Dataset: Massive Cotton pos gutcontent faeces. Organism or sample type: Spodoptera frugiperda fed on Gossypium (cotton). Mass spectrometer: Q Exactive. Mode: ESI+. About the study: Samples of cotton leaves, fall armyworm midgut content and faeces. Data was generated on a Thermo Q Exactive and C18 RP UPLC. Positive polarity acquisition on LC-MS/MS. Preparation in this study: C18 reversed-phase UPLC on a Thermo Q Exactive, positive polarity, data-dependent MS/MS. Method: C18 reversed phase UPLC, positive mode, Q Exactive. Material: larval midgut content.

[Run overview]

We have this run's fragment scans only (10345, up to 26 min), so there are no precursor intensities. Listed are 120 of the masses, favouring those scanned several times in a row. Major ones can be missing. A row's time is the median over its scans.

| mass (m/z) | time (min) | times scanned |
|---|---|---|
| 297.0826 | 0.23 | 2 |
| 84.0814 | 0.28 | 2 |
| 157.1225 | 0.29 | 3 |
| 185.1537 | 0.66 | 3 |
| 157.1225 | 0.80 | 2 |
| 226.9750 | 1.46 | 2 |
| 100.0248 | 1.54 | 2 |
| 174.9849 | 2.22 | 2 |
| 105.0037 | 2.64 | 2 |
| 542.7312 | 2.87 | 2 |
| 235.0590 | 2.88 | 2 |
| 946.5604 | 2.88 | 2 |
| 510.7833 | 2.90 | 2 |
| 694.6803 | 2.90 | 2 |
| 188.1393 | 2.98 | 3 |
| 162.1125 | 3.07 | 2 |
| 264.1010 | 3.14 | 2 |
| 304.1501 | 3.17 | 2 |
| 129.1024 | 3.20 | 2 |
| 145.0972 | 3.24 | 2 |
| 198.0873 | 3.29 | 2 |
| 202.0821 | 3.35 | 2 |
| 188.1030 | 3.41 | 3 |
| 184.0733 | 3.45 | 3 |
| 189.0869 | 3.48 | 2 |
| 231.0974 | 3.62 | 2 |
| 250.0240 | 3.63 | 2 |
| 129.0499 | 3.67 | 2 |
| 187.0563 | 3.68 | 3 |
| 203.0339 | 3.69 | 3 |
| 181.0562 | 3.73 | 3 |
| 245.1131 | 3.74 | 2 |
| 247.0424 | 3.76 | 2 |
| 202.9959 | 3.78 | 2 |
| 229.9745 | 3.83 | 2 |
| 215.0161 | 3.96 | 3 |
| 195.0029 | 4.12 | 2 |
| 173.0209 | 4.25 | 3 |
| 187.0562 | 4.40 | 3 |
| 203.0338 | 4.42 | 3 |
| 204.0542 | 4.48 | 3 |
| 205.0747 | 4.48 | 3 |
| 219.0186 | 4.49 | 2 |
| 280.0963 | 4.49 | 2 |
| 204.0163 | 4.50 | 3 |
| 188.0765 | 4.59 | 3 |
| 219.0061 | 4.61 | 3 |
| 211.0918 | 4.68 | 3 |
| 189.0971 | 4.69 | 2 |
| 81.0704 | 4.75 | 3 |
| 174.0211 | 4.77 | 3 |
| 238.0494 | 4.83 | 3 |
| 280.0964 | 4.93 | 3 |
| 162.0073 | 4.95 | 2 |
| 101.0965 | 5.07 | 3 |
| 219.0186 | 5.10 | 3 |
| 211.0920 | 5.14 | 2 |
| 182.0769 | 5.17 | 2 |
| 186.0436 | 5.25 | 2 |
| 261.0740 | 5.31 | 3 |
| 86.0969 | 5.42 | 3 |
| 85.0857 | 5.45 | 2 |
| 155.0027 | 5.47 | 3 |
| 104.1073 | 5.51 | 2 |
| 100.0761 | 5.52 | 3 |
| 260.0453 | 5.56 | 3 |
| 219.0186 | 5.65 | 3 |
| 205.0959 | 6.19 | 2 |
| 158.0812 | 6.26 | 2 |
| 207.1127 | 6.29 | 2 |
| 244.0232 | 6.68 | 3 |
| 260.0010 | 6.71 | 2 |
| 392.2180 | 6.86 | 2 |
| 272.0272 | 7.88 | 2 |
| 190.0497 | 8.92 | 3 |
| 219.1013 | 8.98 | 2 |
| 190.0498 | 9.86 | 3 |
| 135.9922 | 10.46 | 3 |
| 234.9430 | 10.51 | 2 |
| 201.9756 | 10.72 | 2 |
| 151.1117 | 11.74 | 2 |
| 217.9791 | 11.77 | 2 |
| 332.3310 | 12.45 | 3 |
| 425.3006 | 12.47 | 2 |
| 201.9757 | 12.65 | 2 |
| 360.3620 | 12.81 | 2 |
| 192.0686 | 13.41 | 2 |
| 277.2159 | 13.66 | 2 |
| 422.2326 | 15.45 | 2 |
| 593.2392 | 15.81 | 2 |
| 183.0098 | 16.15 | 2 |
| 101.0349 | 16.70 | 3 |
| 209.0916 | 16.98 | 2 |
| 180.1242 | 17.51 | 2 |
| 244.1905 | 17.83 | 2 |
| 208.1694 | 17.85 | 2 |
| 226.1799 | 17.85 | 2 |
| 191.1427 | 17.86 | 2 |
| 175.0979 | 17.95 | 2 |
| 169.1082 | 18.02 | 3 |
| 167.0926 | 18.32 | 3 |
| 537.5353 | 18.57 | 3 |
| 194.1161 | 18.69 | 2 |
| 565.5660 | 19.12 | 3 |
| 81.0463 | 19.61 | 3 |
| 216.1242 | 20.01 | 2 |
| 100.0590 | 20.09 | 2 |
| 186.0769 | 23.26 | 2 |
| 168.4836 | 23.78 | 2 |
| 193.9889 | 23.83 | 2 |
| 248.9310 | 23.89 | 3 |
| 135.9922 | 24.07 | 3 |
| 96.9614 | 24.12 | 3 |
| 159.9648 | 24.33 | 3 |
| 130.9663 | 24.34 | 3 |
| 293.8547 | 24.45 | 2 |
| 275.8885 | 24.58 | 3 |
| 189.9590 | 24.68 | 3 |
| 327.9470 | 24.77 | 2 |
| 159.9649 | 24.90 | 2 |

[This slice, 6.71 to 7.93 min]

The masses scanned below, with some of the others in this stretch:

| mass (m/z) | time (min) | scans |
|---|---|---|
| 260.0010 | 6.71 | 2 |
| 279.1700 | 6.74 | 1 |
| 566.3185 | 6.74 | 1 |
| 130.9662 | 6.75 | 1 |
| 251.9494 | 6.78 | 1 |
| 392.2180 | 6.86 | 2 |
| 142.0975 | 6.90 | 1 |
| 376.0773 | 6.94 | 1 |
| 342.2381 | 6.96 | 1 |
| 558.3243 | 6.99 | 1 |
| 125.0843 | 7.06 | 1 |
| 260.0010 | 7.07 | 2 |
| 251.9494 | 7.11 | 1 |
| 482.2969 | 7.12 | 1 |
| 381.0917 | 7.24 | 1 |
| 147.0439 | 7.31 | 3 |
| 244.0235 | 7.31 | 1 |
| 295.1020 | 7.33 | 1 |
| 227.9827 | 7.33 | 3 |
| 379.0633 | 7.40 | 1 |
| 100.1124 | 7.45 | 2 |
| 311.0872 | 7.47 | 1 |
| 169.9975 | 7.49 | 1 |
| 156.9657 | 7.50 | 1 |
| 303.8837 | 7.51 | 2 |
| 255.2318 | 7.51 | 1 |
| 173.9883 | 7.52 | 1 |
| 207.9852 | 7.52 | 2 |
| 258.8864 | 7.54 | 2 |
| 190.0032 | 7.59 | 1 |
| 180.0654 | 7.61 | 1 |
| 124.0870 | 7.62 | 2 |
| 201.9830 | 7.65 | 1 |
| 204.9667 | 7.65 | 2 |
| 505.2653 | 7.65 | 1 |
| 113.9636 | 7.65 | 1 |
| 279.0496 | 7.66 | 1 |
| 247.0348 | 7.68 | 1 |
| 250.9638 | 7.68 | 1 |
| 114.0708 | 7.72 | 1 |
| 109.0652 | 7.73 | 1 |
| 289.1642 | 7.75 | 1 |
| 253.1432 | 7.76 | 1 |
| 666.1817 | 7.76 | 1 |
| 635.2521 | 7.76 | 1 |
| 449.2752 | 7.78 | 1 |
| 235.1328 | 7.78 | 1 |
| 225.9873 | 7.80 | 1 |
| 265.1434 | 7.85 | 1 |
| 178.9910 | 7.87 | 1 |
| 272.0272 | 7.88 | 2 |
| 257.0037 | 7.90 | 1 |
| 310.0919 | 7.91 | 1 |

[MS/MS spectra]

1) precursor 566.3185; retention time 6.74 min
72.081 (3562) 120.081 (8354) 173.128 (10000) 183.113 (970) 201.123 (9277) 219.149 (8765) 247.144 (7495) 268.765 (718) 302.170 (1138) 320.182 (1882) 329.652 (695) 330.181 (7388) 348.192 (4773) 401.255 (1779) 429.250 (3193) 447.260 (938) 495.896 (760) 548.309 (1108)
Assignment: Ion C27H44N5O8+, likely [M+H]+ of C27H43N5O8; structure open. Class: Carboxylic acids and derivatives.
Peak formulas, by exact mass: m/z 72.081 C4H10N+; m/z 120.081 C8H10N+; m/z 173.128 C8H17N2O2+; m/z 183.113 C9H15N2O2+; m/z 201.123 C9H17N2O3+; m/z 247.144 C14H19N2O2+; m/z 320.182 C13H26N3O6+; m/z 330.181 C15H26N2O6+•; m/z 447.260 C23H35N4O5+ loss of C4H9NO3; m/z 548.309 C27H42N5O7+ loss of H2O
Possible structures for C27H43N5O8 [M+H]+ (probability): 0.15 CC(C)C(NC(=O)C(N)Cc1ccccc1)C(=O)NC(C(=O)NC(C(=O)NC(C(=O)O)C(C)O)C(C)C)C(C)O (in silico); 0.03 CC(C)C(NC(=O)C(NC(=O)C(NC(=O)C(NC(=O)C(N)Cc1ccccc1)C(C)C)C(C)O)C(C)O)C(=O)O (in silico); 0.82 none of these

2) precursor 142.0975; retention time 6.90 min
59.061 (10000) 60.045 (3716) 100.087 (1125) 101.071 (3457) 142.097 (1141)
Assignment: The ion is C6H12N3O+. Class: Carboxylic acids and derivatives.
Peak formulas, by exact mass: m/z 59.061 C2H7N2+ loss of C4H5NO; m/z 60.045 C2H6NO+ loss of C4H6N2; m/z 100.087 C4H10N3+ loss of C2H2O; m/z 101.071 C4H9N2O+ loss of C2H3N; m/z 142.097 C6H12N3O+ precursor

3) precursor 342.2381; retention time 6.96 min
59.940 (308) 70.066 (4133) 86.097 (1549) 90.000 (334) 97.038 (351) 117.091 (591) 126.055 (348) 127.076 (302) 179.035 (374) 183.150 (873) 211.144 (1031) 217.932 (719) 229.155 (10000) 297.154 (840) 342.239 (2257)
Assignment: Neutral formula C17H31N3O4 ([M+H]+); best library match diprotin A, SMILES CCC(C)C(N)C(=O)N1CCCC1C(=O)NC(C(=O)O)C(C)CC. No standard was run, so an isomer is possible. (Organic acids and derivatives > Carboxylic acids and derivatives).
Peak formulas, by exact mass: m/z 70.066 C4H8N+; m/z 86.097 C5H12N+; m/z 126.055 C6H8NO2+; m/z 183.150 C10H19N2O+ loss of C7H13NO3; m/z 211.144 C11H19N2O2+ loss of C6H13NO2; m/z 229.155 C11H21N2O3+ loss of C6H11NO; m/z 342.239 C17H32N3O4+ precursor

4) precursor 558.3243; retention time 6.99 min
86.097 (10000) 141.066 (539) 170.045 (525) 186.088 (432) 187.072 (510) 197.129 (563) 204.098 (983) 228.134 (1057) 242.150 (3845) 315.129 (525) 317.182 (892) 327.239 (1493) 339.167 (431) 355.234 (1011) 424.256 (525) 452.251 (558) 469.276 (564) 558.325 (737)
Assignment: Ion C24H44N7O8+, likely [M+H]+ of C24H43N7O8; structure open.
Peak formulas, by exact mass: m/z 86.097 C5H12N+; m/z 141.066 C6H9N2O2+; m/z 170.045 C7H8NO4+; m/z 186.088 C7H12N3O3+; m/z 187.072 C7H11N2O4+; m/z 197.129 C10H17N2O2+; m/z 204.098 C7H14N3O4+; m/z 228.134 C10H18N3O3+; m/z 242.150 C11H20N3O3+; m/z 317.182 C13H25N4O5+; m/z 327.239 C16H31N4O3+; m/z 339.167 C15H23N4O5+; m/z 424.256 C20H34N5O5+ loss of C4H10N2O3; m/z 452.251 C21H34N5O6+ loss of C3H10N2O2; m/z 558.325 C24H44N7O8+ precursor

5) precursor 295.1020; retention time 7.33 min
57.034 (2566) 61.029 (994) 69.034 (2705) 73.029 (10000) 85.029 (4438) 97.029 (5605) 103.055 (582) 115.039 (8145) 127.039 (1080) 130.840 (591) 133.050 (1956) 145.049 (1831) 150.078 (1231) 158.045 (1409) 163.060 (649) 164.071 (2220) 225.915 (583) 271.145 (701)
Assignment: The ion is C11H19O9+.
Peak formulas, by exact mass: m/z 57.034 C3H5O+; m/z 61.029 C2H5O2+; m/z 69.034 C4H5O+; m/z 73.029 C3H5O2+; m/z 85.029 C4H5O2+; m/z 97.029 C5H5O2+ loss of C6H14O7; m/z 103.055 C8H7+; m/z 115.039 C5H7O3+ loss of C6H12O6; m/z 127.039 C6H7O3+ loss of C5H12O6; m/z 133.050 C5H9O4+ loss of C6H10O5; m/z 145.049 C6H9O4+ loss of C5H10O5; m/z 163.060 C6H11O5+ loss of C5H8O4
Possible structures for C11H20O10 [M+H-H2O]+ (probability): 0.15 Vicianose, OC1COC(OCC2OC(O)C(O)C(O)C2O)C(O)C1O; 0.03 O=CC(O)C(O)C(O)COC1OC(CO)C(O)C(O)C1O; 0.82 none of these

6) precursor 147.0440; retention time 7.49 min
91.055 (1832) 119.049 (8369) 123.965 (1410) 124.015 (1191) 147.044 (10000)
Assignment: The ion is C9H7O2+.
Peak formulas, by exact mass: m/z 91.055 C7H7+ loss of C2O2; m/z 119.049 C8H7O+ loss of CO; m/z 147.044 C9H7O2+ precursor

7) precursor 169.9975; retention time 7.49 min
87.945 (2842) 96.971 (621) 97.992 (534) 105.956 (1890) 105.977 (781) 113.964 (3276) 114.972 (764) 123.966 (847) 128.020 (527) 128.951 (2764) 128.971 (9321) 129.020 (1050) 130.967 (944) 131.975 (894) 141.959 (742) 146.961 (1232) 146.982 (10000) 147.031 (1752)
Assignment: Reads as inorganic or metal-containing ion.

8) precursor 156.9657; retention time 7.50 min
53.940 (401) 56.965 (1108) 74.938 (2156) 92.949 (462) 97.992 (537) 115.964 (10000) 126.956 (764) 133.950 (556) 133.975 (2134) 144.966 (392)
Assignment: Reads as inorganic or metal-containing ion.

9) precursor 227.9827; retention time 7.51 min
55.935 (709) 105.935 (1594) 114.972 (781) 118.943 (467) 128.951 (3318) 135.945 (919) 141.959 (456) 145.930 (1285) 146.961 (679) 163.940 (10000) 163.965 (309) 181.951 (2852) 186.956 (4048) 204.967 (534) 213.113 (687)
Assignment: Reads as inorganic or metal-containing ion.

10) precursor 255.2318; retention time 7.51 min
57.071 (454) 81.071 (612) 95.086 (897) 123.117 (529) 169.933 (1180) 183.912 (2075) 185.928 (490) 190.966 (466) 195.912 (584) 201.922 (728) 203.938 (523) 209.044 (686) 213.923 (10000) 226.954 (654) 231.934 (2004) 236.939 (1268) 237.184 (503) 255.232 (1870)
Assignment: Tentative composition C16H31O2+. This spectrum alone may not be enough to confirm it. Some main peaks are unassigned, so the spectrum may be mixed.

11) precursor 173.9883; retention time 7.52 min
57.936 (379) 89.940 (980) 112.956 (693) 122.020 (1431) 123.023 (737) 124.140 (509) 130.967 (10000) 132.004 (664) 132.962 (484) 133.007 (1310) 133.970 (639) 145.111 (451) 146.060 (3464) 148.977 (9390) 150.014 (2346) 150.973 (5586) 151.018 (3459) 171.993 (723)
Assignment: Reads as inorganic or metal-containing ion.

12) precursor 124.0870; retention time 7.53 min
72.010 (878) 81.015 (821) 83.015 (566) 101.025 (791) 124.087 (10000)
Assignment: Tentative composition C6H10N3+.

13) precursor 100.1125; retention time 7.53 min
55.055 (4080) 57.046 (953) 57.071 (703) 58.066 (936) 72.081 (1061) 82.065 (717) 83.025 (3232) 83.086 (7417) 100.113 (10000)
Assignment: Ion C6H14N+, likely [M+H]+ of C6H13N; structure open. Class: Organonitrogen compounds.
Peak formulas, by exact mass: m/z 55.055 C4H7+ loss of C2H7N; m/z 57.071 C4H9+ loss of C2H5N; m/z 58.066 C3H8N+ loss of C3H6; m/z 72.081 C4H10N+ loss of C2H4; m/z 83.086 C6H11+ loss of NH3; m/z 100.113 C6H14N+ precursor
Possible structures for C6H13N [M+H]+ (probability): 0.40 Cyclohexylamine, NC1CCCCC1; 0.60 none of these

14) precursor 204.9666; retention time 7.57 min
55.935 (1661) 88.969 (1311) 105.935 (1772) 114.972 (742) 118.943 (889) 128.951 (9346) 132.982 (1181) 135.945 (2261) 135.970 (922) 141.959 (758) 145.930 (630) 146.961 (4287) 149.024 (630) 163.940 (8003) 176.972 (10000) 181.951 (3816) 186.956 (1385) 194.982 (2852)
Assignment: Reads as inorganic or metal-containing ion.

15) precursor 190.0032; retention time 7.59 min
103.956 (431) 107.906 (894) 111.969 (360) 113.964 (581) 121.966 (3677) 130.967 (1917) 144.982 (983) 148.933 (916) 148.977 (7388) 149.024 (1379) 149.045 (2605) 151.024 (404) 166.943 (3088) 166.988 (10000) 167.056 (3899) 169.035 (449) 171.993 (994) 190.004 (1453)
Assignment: Reads as inorganic or metal-containing ion.

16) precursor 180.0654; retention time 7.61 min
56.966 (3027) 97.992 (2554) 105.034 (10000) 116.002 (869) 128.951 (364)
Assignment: The ion is C9H10NO3+. Class: Benzene and substituted derivatives.
Peak formulas, by exact mass: m/z 105.034 C7H5O+ loss of C2H5NO2

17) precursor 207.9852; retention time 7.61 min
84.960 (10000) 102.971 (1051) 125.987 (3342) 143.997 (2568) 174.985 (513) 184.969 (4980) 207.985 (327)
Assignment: Reads as inorganic or metal-containing ion.

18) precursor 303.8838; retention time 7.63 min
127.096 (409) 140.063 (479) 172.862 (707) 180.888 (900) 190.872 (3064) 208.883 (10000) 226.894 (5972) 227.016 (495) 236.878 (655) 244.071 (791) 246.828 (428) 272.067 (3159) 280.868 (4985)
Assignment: Reads as inorganic or metal-containing ion.

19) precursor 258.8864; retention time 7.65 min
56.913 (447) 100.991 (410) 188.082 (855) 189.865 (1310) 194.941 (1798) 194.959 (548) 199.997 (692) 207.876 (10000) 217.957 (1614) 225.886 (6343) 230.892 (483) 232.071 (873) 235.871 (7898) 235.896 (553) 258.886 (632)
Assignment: Probably not a sample metabolite as such: iron adduct ion, Fe2C4H5NO5+.

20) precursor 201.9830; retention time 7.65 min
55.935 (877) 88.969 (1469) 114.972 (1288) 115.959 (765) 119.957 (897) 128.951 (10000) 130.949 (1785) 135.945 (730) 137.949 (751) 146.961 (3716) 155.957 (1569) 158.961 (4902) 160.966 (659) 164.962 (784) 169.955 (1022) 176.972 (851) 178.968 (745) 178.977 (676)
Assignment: Reads as inorganic or metal-containing ion.

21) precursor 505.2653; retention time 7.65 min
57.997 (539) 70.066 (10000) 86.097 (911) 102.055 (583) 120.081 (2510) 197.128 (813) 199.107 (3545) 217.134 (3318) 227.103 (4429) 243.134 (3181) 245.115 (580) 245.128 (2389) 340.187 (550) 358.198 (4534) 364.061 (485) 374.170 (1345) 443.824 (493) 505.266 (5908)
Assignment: Ion C25H37N4O7+, likely [M+H]+ of C25H36N4O7; structure open.
Peak formulas, by exact mass: m/z 70.066 C4H8N+; m/z 86.097 C5H12N+; m/z 102.055 C4H8NO2+; m/z 120.081 C8H10N+; m/z 197.128 C10H17N2O2+; m/z 199.107 C9H15N2O3+; m/z 217.134 C13H17N2O+; m/z 227.103 C10H15N2O4+; m/z 243.134 C11H19N2O4+; m/z 340.187 C16H26N3O5+ loss of C9H11NO2; m/z 358.198 C16H28N3O6+ loss of C9H9NO; m/z 505.266 C25H37N4O7+ precursor

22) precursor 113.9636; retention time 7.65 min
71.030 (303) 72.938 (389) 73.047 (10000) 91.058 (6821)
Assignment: Probably not a sample metabolite as such: iron adduct ion, FeC2H4NO+. A better scan would help confirm this.

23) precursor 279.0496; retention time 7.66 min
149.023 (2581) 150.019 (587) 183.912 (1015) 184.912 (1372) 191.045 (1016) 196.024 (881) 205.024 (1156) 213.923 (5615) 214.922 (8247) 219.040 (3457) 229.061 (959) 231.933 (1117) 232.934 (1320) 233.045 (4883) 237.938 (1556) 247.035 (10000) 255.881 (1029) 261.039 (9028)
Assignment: Ion C13H11O7+, likely [M+H]+ of C13H10O7; structure open. Some main peaks are unassigned, so the spectrum may be mixed.

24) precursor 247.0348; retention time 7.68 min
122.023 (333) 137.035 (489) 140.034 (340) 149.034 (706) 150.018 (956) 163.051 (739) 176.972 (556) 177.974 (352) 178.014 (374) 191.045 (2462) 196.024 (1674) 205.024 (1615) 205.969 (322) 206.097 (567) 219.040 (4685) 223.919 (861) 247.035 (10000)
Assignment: Reads as metal adduct ion.

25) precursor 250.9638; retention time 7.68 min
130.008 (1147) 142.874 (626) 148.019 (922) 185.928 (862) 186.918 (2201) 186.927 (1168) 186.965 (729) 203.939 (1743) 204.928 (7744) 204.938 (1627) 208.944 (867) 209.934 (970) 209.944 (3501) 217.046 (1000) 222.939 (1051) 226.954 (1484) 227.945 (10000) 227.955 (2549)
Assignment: Reads as inorganic or metal-containing ion.

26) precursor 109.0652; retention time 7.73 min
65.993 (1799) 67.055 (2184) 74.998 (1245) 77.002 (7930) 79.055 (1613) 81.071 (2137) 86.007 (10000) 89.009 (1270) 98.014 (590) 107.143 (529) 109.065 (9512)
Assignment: Ion C7H9O+, likely [M+H]+ of C7H8O; structure open. Some main peaks are unassigned, so the spectrum may be mixed.

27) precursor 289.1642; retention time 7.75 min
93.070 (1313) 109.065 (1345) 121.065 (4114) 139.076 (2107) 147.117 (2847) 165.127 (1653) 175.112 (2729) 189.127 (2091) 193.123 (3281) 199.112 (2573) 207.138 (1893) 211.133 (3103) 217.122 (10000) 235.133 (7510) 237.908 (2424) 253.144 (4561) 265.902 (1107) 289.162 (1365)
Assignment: Ion C14H25O6+, likely [M+H]+ of C14H24O6; structure open.
Peak formulas, by exact mass: m/z 93.070 C7H9+ loss of C7H16O6; m/z 109.065 C7H9O+ loss of C7H16O5; m/z 121.065 C8H9O+; m/z 139.076 C8H11O2+ loss of C6H14O4; m/z 147.117 C11H15+; m/z 165.127 C11H17O+ loss of C3H8O5; m/z 175.112 C12H15O+; m/z 189.127 C13H17O+; m/z 193.123 C12H17O2+; m/z 199.112 C14H15O+; m/z 207.138 C13H19O2+; m/z 211.133 C12H19O3+ loss of C2H6O3; m/z 217.122 C14H17O2+; m/z 235.133 C14H19O3+ loss of 3 H2O; m/z 253.144 C14H21O4+ loss of 2 H2O
Possible structures for C14H24O6 [M+H]+ (probability): 0.22 3,10-dihydroxy-4,9-dimethyldodec-6-enedioic acid, CC(CC=CCC(C)C(O)CC(=O)O)C(O)CC(=O)O; 0.78 none of these

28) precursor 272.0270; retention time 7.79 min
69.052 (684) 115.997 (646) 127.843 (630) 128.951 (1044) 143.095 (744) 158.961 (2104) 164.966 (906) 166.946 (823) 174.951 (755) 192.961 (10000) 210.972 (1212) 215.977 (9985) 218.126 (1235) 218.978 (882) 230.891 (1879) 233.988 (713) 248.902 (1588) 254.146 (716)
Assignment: Reads as inorganic or metal-containing ion.

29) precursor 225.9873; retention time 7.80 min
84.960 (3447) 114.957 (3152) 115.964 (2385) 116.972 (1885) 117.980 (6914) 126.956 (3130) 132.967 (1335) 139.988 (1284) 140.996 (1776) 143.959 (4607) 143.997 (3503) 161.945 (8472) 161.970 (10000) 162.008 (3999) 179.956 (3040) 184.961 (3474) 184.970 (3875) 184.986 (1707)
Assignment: Reads as inorganic or metal-containing ion.

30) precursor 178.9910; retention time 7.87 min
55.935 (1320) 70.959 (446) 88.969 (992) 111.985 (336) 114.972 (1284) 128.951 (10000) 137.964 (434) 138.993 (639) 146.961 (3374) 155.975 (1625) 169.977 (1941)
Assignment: Reads as inorganic or metal-containing ion.

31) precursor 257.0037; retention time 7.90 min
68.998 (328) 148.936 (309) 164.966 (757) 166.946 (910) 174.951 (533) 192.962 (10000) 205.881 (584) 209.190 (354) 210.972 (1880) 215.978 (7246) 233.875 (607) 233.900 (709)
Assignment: Reads as inorganic or metal-containing ion.

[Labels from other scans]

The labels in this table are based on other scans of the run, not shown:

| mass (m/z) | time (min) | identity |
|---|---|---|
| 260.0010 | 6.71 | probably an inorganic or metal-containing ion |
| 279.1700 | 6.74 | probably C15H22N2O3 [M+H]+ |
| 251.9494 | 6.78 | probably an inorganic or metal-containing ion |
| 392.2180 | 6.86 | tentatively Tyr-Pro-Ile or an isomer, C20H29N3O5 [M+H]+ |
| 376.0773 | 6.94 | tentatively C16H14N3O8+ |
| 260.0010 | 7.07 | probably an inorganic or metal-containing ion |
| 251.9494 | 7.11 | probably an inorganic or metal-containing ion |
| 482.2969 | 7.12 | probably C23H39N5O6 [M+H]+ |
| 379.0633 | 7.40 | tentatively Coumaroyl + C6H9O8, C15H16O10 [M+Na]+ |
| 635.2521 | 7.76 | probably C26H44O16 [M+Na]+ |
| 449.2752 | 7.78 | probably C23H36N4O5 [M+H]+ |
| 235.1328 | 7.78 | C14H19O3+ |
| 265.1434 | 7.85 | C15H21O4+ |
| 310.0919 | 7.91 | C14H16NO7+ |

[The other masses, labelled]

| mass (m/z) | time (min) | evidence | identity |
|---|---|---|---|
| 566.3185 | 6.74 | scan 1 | probably C27H43N5O8 [M+H]+ |
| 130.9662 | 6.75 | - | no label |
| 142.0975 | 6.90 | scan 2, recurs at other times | C6H12N3O+ (perhaps background, or a peak's tail) |
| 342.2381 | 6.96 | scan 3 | putatively diprotin A or an isomer, C17H31N3O4 [M+H]+ |
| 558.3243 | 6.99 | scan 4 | probably C24H43N7O8 [M+H]+ |
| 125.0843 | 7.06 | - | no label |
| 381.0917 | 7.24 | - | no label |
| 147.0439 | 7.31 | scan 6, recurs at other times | C9H7O2+ (perhaps background, or a peak's tail) |
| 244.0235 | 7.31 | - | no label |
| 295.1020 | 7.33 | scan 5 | C11H19O9+ |
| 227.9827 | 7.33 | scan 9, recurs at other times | probably an inorganic or metal-containing ion (perhaps background, or a peak's tail) |
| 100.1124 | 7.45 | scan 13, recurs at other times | probably C6H13N [M+H]+ (perhaps background, or a peak's tail) |
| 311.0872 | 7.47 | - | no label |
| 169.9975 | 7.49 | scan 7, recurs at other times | probably an inorganic or metal-containing ion (perhaps background, or a peak's tail) |
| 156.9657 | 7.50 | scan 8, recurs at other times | probably an inorganic or metal-containing ion (perhaps background, or a peak's tail) |
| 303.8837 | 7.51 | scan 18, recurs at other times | probably an inorganic or metal-containing ion (perhaps background, or a peak's tail) |
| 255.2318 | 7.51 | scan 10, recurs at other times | tentatively C16H31O2+ (the spectrum may be mixed) (perhaps background, or a peak's tail) |
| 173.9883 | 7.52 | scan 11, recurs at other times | probably an inorganic or metal-containing ion (perhaps background, or a peak's tail) |
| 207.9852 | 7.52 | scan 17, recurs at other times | probably an inorganic or metal-containing ion (perhaps background, or a peak's tail) |
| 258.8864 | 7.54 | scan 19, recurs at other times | probably an iron adduct ion (perhaps background, or a peak's tail) |
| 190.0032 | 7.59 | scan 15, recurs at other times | probably an inorganic or metal-containing ion (perhaps background, or a peak's tail) |
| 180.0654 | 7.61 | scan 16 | C9H10NO3+ |
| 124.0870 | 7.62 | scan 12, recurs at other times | tentatively C6H10N3+ (perhaps background, or a peak's tail) |
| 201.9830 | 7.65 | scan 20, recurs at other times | probably an inorganic or metal-containing ion (perhaps background, or a peak's tail) |
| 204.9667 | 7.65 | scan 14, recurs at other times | probably an inorganic or metal-containing ion (perhaps background, or a peak's tail) |
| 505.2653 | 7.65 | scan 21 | probably C25H36N4O7 [M+H]+ |
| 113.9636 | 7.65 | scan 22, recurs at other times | probably an iron adduct ion (perhaps background, or a peak's tail) |
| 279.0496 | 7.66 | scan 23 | probably C13H10O7 [M+H]+ (the spectrum may be mixed) |
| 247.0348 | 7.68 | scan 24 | probably a metal adduct ion |
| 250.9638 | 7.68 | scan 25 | probably an inorganic or metal-containing ion |
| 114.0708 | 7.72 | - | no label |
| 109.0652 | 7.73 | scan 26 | probably C7H8O [M+H]+ (the spectrum may be mixed) |
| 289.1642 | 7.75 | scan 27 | probably C14H24O6 [M+H]+ |
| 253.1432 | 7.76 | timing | probably [M+H-2H2O]+ of the molecule that gives 289.1642 (C14H24O6) |
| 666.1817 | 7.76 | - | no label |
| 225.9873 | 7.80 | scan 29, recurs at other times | probably an inorganic or metal-containing ion (perhaps background, or a peak's tail) |
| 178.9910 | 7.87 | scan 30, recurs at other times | probably an inorganic or metal-containing ion (perhaps background, or a peak's tail) |
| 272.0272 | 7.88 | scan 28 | probably an inorganic or metal-containing ion |
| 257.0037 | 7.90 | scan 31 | probably an inorganic or metal-containing ion |

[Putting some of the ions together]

- At 7.75 min, 2 masses probably come from one molecule, C14H24O6: 289.1642 [M+H]+ and 253.1432 [M+H-2H2O]+.